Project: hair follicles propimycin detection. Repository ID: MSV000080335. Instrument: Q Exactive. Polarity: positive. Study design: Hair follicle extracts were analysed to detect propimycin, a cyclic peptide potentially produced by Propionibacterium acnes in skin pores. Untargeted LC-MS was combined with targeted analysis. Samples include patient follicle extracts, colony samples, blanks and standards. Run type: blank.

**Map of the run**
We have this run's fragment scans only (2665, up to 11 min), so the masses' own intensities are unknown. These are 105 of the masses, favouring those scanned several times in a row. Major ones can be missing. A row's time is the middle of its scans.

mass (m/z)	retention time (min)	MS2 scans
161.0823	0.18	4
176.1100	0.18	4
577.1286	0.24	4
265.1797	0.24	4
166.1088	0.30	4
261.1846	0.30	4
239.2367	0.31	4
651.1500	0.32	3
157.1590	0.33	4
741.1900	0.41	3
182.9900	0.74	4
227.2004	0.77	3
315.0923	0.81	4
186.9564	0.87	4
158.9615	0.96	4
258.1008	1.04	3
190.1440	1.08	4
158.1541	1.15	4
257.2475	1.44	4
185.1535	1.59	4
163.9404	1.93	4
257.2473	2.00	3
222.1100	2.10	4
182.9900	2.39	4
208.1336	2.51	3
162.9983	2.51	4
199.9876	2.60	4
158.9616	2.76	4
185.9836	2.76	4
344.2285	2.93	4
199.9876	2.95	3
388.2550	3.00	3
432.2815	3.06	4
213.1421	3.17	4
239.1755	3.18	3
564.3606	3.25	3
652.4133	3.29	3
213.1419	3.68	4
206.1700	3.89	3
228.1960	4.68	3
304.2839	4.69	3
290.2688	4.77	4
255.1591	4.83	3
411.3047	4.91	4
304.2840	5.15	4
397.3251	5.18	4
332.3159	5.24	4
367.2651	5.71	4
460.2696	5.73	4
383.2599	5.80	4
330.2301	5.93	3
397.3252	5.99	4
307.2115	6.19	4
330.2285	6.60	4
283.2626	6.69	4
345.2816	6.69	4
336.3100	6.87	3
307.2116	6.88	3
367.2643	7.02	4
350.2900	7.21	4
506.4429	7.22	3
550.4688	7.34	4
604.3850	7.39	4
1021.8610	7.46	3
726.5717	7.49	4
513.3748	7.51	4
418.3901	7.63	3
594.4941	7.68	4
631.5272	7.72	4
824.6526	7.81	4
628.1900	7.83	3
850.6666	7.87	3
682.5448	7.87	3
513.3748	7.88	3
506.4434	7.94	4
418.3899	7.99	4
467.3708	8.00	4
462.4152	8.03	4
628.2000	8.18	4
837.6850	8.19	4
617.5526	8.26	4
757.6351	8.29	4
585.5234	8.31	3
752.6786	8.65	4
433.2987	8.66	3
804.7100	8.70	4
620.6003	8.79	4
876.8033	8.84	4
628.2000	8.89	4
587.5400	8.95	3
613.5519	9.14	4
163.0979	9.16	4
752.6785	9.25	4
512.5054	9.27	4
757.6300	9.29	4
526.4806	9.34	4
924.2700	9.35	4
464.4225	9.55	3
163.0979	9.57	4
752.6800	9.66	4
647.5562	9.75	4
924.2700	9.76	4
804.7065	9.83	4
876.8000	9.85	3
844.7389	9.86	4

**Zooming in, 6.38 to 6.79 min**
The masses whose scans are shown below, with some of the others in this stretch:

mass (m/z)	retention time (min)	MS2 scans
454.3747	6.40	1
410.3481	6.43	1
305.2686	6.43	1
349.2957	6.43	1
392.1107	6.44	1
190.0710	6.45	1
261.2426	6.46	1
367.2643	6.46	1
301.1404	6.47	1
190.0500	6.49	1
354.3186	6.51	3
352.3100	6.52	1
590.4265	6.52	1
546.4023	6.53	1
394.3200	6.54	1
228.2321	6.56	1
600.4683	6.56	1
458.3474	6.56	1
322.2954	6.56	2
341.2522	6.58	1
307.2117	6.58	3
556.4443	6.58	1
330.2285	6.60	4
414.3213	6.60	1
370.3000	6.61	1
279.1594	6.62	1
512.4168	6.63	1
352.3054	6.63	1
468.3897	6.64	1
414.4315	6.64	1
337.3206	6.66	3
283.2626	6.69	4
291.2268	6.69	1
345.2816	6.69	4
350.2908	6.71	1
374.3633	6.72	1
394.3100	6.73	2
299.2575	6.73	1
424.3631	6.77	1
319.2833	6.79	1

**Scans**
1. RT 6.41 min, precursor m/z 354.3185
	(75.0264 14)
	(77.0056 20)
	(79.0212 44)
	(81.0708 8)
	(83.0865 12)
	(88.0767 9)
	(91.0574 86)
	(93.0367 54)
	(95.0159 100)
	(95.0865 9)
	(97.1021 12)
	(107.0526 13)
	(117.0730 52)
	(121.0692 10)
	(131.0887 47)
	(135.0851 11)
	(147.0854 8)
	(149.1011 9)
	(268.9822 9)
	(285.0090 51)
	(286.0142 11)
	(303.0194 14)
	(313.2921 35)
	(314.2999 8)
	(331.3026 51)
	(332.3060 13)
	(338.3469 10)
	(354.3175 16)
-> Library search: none. No formula scored well. By mass alone: 97.1021 C7H13+, 95.0865 C7H11+, 88.0767 C4H10NO+, 83.0865 C6H11+, 81.0708 C6H9+.

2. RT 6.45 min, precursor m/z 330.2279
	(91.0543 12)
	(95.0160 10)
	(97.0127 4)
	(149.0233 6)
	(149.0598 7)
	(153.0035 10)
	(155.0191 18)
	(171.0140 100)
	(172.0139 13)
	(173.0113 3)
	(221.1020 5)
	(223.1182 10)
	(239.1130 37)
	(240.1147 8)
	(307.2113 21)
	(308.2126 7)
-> Tentative composition C17H32NO5+. The call may need more than this one scan. Some main peaks are unassigned, so the spectrum may be mixed.

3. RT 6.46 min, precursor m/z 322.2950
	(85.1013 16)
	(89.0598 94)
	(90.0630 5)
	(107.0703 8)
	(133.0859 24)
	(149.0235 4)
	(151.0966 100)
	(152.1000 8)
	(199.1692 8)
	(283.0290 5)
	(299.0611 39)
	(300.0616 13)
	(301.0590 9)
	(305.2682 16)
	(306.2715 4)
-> Tentatively 2-[2-(2-undecoxyethoxy)ethoxy]ethanol, CCCCCCCCCCCOCCOCCOCCO or a related isomer (C17H36O4, [M+NH4]+). Confidence 0.66. Class: Organooxygen compounds.
Peak formulas, by exact mass:
- m/z 305.2682 C17H37O4+ loss of NH3
- m/z 151.0966 C6H15O4+ loss of C11H25N
- m/z 107.0703 C4H11O3+
- m/z 85.1013 C6H13+

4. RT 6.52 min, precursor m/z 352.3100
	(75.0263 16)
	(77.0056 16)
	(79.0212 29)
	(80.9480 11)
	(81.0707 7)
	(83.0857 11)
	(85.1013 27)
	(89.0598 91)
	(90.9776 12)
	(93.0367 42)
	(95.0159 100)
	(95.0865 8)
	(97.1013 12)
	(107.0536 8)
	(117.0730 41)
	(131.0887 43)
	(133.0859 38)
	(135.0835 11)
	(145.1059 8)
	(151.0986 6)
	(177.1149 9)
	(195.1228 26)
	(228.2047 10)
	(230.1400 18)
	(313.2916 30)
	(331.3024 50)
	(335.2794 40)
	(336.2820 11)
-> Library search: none. No formula scored well. By mass alone: 97.1013 C7H13+, 95.0865 C7H11+, 89.0598 C4H9O2+, 85.1013 C6H13+, 83.0857 C6H11+, 81.0707 C6H9+.

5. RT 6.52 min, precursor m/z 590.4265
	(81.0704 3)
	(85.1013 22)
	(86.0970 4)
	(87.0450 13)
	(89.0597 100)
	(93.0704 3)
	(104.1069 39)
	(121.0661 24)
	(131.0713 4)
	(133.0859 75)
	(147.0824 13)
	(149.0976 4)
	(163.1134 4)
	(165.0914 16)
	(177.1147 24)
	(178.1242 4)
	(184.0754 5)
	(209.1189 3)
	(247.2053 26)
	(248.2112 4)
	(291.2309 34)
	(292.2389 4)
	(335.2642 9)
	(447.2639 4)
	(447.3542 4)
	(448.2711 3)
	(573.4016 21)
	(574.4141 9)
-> The ion is C31H60NO9+. Confidence 1.00. Class: Phenol ethers.
Peak formulas, by exact mass:
- m/z 573.4016 C31H57O9+ loss of NH3
- m/z 447.2639 C22H39O9+ loss of C9H21N
- m/z 291.2309 C19H31O2+
- m/z 247.2053 C17H27O+
- m/z 184.0754 C12H10NO+
- m/z 165.0914 C10H13O2+
- m/z 163.1134 C11H15O+
- m/z 121.0661 C8H9O+
- m/z 87.0450 C4H7O2+
- m/z 85.1013 C6H13+

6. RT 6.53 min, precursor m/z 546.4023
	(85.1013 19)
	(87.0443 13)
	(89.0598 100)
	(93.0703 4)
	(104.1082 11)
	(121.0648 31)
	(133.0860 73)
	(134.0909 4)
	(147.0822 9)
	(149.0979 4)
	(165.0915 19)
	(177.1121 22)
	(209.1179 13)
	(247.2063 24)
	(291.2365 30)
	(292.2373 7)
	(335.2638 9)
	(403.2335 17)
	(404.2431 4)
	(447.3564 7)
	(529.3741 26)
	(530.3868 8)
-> The ion is C29H56NO8+. Confidence 1.00. Class: Benzene and substituted derivatives.
Peak formulas, by exact mass:
- m/z 529.3741 C29H53O8+ loss of NH3
- m/z 403.2335 C20H35O8+ loss of C9H21N
- m/z 247.2063 C17H27O+
- m/z 209.1179 C12H17O3+
- m/z 165.0915 C10H13O2+
- m/z 147.0822 C10H11O+
- m/z 121.0648 C8H9O+
- m/z 93.0703 C7H9+
- m/z 87.0443 C4H7O2+
- m/z 85.1013 C6H13+

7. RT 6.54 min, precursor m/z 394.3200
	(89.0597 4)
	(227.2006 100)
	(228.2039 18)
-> C20H44NO6+; most likely C20H40O6 as [M+NH4]+. No structure assigned. Some main peaks are unassigned, so the spectrum may be mixed.

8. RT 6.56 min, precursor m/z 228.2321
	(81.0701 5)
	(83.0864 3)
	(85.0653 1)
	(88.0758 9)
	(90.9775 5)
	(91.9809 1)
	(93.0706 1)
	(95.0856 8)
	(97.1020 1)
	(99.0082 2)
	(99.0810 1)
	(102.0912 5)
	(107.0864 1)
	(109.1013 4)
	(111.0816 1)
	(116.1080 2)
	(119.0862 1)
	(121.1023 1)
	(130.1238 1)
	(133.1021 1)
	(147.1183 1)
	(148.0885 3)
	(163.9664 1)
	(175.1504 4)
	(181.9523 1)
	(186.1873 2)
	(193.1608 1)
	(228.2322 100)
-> C14H30NO+; most likely C14H29NO as [M+H]+. No structure assigned. Confidence 0.92.
Candidates for C14H29NO [M+H]+, with the chance of each:
- Tetradecanamide, CCCCCCCCCCCCCC(N)=O 20%
- not listed 80%
Peak formulas, by exact mass:
- m/z 228.2322 C14H30NO+ (precursor)
- m/z 186.1873 C11H24NO+ loss of C3H6
- m/z 130.1238 C7H16NO+ loss of C7H14
- m/z 121.1023 C9H13+
- m/z 116.1080 C6H14NO+ loss of C8H16
- m/z 111.0816 C7H11O+
- m/z 109.1013 C8H13+
- m/z 107.0864 C8H11+
- m/z 102.0912 C5H12NO+ loss of C9H18
- m/z 99.0810 C6H11O+ loss of C8H19N
- m/z 97.1020 C7H13+ loss of C7H17NO
- m/z 95.0856 C7H11+
- m/z 93.0706 C7H9+
- m/z 88.0758 C4H10NO+ loss of C10H20
- m/z 85.0653 C5H9O+ loss of C9H21N
- m/z 83.0864 C6H11+ loss of C8H19NO
- m/z 81.0701 C6H9+

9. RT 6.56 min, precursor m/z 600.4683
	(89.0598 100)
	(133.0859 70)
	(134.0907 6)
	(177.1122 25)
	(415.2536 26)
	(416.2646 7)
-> Likely Polidocanol, CCCCCCCCCCCCOCCOCCOCCOCCOCCOCCOCCOCCOCCO or a close isomer (C30H62O10, [M+NH4]+). Confidence 0.85. Class: Organooxygen compounds.
Peak formulas, by exact mass:
- m/z 415.2536 C18H39O10+ loss of C12H27N
- m/z 177.1122 C8H17O4+
- m/z 133.0859 C6H13O3+
- m/z 89.0598 C4H9O2+

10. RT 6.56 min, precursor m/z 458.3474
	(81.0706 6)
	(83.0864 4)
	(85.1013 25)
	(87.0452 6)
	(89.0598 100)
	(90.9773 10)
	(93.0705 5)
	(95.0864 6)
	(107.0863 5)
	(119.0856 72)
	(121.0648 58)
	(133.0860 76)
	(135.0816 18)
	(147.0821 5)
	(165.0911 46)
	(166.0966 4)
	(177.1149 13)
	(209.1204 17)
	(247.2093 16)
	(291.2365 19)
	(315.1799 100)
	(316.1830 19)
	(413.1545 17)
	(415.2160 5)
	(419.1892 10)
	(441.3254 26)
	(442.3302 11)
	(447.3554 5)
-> C25H48NO6+; most likely C25H44O6 as [M+NH4]+. No structure assigned. Confidence 0.96. Class: Benzene and substituted derivatives.
Candidates for C25H44O6 [M+NH4]+, with the chance of each:
- CCCCCCC(C)(C)c1ccc(OCCOCCOCCOCCOCCO)cc1 28%
- CCCCCCCCCc1ccc(OCCOCCOCCOCCOCCO)cc1 14%
- not listed 58%
Peak formulas, by exact mass:
- m/z 441.3254 C25H45O6+ loss of NH3
- m/z 315.1799 C16H27O6+ loss of C9H21N
- m/z 165.0911 C10H13O2+
- m/z 147.0821 C10H11O+
- m/z 135.0816 C9H11O+
- m/z 121.0648 C8H9O+
- m/z 119.0856 C9H11+
- m/z 107.0863 C8H11+
- m/z 95.0864 C7H11+
- m/z 93.0705 C7H9+
- m/z 87.0452 C4H7O2+
- m/z 85.1013 C6H13+
- m/z 83.0864 C6H11+
- m/z 81.0706 C6H9+

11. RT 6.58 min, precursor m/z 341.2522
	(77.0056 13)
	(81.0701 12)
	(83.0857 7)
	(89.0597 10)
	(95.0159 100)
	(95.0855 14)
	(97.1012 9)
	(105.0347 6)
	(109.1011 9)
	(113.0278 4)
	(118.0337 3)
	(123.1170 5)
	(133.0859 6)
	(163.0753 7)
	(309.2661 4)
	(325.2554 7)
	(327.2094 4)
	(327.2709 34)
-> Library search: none. No formula scored well. By mass alone: 97.1012 C7H13+, 89.0597 C4H9O2+, 83.0857 C6H11+.

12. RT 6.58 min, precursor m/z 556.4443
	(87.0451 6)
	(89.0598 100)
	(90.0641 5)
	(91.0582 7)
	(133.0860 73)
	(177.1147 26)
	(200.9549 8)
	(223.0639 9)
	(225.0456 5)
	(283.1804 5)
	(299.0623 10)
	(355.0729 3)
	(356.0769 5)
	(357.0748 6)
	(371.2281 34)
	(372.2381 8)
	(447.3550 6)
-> The ion is C28H62NO9+. Confidence 1.00. Class: Organooxygen compounds.
Peak formulas, by exact mass:
- m/z 371.2281 C16H35O9+ loss of C12H27N
- m/z 133.0860 C6H13O3+
- m/z 89.0598 C4H9O2+
- m/z 87.0451 C4H7O2+

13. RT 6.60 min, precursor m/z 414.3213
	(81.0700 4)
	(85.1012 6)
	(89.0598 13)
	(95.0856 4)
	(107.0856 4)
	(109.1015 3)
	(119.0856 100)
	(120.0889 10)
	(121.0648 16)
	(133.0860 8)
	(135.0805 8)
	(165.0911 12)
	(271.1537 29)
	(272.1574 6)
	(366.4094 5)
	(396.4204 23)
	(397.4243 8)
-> C23H44NO5+; most likely C23H40O5 as [M+NH4]+. No structure assigned. Confidence 0.95.
Candidates for C23H40O5 [M+NH4]+, with the chance of each:
- nonoxynol 4, CCCCCCCCCc1ccc(OCCOCCOCCOCCO)cc1 8%
- CCCCCCC(C)(C)c1ccc(OCCOCCOCCOCCO)cc1 5%
- not listed 87%
Peak formulas, by exact mass:
- m/z 271.1537 C14H23O5+ loss of C9H21N
- m/z 165.0911 C10H13O2+
- m/z 135.0805 C9H11O+
- m/z 121.0648 C8H9O+
- m/z 119.0856 C9H11+
- m/z 107.0856 C8H11+
- m/z 95.0856 C7H11+
- m/z 85.1012 C6H13+

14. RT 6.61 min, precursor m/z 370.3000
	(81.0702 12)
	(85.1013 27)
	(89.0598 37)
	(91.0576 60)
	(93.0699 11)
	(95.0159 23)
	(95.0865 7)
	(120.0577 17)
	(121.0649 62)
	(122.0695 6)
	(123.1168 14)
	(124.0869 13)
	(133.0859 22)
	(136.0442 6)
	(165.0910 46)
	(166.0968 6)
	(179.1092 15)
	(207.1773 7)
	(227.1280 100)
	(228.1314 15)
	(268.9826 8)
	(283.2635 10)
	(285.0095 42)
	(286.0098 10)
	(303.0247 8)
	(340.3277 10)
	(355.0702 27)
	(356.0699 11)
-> C21H40NO4+; most likely C21H36O4 as [M+NH4]+. No structure assigned. A better scan would help confirm this. Confidence 0.76.
Candidates for C21H36O4 [M+NH4]+, with the chance of each:
- CCCCCCC(C)(C)c1ccc(OCCOCCOCCO)cc1 21%
- not listed 79%
Peak formulas, by exact mass:
- m/z 283.2635 C18H35O2+ loss of C3H5NO2
- m/z 227.1280 C12H19O4+ loss of C9H21N
- m/z 165.0910 C10H13O2+
- m/z 123.1168 C9H15+
- m/z 121.0649 C8H9O+
- m/z 95.0865 C7H11+
- m/z 93.0699 C7H9+
- m/z 85.1013 C6H13+
- m/z 81.0702 C6H9+

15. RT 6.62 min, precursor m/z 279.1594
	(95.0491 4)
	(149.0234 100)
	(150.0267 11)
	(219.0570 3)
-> C16H23O4+; most likely C16H22O4 as [M+H]+. No structure assigned. Confidence 0.97. Class: Benzene and substituted derivatives.
Peak formulas, by exact mass:
- m/z 149.0234 C8H5O3+ loss of C8H18O

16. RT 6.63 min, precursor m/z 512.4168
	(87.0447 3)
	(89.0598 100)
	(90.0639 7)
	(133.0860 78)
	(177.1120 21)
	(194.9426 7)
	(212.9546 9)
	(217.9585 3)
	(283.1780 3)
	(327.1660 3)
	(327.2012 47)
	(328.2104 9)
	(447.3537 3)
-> C26H58NO8+; most likely C26H54O8 as [M+NH4]+. No structure assigned. Confidence 0.94. Class: Organooxygen compounds.
Peak formulas, by exact mass:
- m/z 327.2012 C14H31O8+ loss of C12H27N
- m/z 177.1120 C8H17O4+
- m/z 133.0860 C6H13O3+
- m/z 89.0598 C4H9O2+

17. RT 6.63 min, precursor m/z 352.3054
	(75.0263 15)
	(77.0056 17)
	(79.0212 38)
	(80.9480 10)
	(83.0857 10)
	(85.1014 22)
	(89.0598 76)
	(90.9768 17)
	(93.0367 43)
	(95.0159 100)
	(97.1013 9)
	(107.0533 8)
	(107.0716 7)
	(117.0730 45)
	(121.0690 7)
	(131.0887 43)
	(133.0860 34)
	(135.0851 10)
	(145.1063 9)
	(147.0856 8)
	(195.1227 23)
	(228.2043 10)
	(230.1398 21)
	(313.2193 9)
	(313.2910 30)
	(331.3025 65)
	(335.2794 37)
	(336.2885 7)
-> Tentative composition C18H42NO5+. The call may need more than this one scan. Some main peaks are unassigned, so the spectrum may be mixed.

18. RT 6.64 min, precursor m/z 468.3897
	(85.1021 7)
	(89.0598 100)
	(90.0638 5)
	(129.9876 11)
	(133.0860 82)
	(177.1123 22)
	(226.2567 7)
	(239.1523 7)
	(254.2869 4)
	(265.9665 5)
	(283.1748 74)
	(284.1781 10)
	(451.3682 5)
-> C24H54NO7+; most likely C24H50O7 as [M+NH4]+. No structure assigned. Confidence 0.75. Class: Organooxygen compounds.
Candidates for C24H50O7 [M+NH4]+, with the chance of each:
- Hexaethylene glycol monododecyl ether, CCCCCCCCCCCCOCCOCCOCCOCCOCCOCCO 14%
- CCCCCCCCCCC(C)OCCOCCOCCOCCOCCOCCO (in silico) 10%
- CC(C)CC(C)CC(CC(C)C)OCCOCCOCCOCCOCCOCCO 5%
- not listed 71%
Peak formulas, by exact mass:
- m/z 283.1748 C12H27O7+ loss of C12H27N
- m/z 254.2869 C17H36N+
- m/z 85.1021 C6H13+

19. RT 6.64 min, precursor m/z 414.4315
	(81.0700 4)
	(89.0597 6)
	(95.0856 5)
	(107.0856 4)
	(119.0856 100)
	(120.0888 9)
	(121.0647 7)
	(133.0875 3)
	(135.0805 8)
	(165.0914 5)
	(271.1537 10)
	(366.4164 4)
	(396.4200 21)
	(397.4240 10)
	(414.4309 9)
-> C26H56NO2+; most likely C26H55NO2 as [M+H]+. No structure assigned.

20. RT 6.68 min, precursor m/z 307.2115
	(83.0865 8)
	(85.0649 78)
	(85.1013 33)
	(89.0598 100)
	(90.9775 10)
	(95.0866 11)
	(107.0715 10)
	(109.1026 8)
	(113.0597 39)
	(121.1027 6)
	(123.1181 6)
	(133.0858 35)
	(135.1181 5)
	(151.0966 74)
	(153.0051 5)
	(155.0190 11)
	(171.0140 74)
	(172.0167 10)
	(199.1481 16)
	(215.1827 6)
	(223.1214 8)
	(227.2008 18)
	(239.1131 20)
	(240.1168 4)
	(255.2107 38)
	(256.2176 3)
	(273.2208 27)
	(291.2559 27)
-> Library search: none. No formula scored well. By mass alone: 135.1181 C10H15+, 123.1181 C9H15+, 121.1027 C9H13+, 109.1026 C8H13+, 95.0866 C7H11+, 89.0598 C4H9O2+, 85.1013 C6H13+, 83.0865 C6H11+.

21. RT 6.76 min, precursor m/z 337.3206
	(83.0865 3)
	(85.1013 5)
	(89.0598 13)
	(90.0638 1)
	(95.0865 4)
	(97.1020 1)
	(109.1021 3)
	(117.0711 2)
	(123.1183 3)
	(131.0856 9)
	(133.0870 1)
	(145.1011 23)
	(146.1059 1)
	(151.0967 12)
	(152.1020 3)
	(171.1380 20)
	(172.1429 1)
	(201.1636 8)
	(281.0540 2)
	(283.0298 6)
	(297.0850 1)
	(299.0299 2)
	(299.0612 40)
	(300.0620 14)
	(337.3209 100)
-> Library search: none. No formula scored well. By mass alone: 123.1183 C9H15+, 109.1021 C8H13+, 95.0865 C7H11+, 89.0598 C4H9O2+, 85.1013 C6H13+, 83.0865 C6H11+.

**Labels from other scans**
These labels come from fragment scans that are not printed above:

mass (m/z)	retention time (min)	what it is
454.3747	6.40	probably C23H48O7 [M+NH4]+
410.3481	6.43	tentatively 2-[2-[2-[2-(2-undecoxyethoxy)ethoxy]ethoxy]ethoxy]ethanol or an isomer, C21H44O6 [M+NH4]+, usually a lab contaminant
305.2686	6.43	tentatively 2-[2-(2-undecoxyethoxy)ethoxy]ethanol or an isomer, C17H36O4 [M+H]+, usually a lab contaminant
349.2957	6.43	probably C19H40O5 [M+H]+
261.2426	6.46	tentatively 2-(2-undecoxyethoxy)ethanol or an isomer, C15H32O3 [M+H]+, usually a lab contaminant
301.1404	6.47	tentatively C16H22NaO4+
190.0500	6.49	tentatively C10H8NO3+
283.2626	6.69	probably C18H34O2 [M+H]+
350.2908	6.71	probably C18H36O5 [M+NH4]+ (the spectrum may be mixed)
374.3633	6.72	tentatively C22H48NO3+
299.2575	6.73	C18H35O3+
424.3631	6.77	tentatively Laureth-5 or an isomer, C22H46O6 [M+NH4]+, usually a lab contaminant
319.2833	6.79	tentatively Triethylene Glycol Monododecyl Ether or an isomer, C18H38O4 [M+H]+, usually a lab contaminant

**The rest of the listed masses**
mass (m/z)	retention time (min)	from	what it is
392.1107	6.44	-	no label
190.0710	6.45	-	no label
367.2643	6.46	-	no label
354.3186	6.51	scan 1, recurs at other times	no label (perhaps background, or a peak's tail)
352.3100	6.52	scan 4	no label
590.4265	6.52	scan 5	C31H60NO9+
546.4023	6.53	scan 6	C29H56NO8+
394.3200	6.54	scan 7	probably C20H40O6 [M+NH4]+ (the spectrum may be mixed)
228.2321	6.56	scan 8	probably C14H29NO [M+H]+
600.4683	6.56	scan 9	likely Polidocanol or an isomer, C30H62O10 [M+NH4]+, usually a lab contaminant
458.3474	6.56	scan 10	probably C25H44O6 [M+NH4]+
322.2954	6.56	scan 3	tentatively 2-[2-(2-undecoxyethoxy)ethoxy]ethanol or an isomer, C17H36O4 [M+NH4]+, usually a lab contaminant
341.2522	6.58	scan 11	no label
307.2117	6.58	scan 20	no label
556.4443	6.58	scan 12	C28H62NO9+, in a PEG-type series, so probably a contaminant
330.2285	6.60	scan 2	tentatively C17H32NO5+ (the spectrum may be mixed)
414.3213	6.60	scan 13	probably C23H40O5 [M+NH4]+
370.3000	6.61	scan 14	probably C21H36O4 [M+NH4]+
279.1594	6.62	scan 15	probably C16H22O4 [M+H]+
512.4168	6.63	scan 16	probably C26H54O8 [M+NH4]+, in a PEG-type series, so probably a contaminant
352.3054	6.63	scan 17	tentatively C18H42NO5+ (the spectrum may be mixed)
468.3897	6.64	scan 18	probably C24H50O7 [M+NH4]+, in a PEG-type series, so probably a contaminant
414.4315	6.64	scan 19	probably C26H55NO2 [M+H]+
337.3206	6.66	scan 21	no label
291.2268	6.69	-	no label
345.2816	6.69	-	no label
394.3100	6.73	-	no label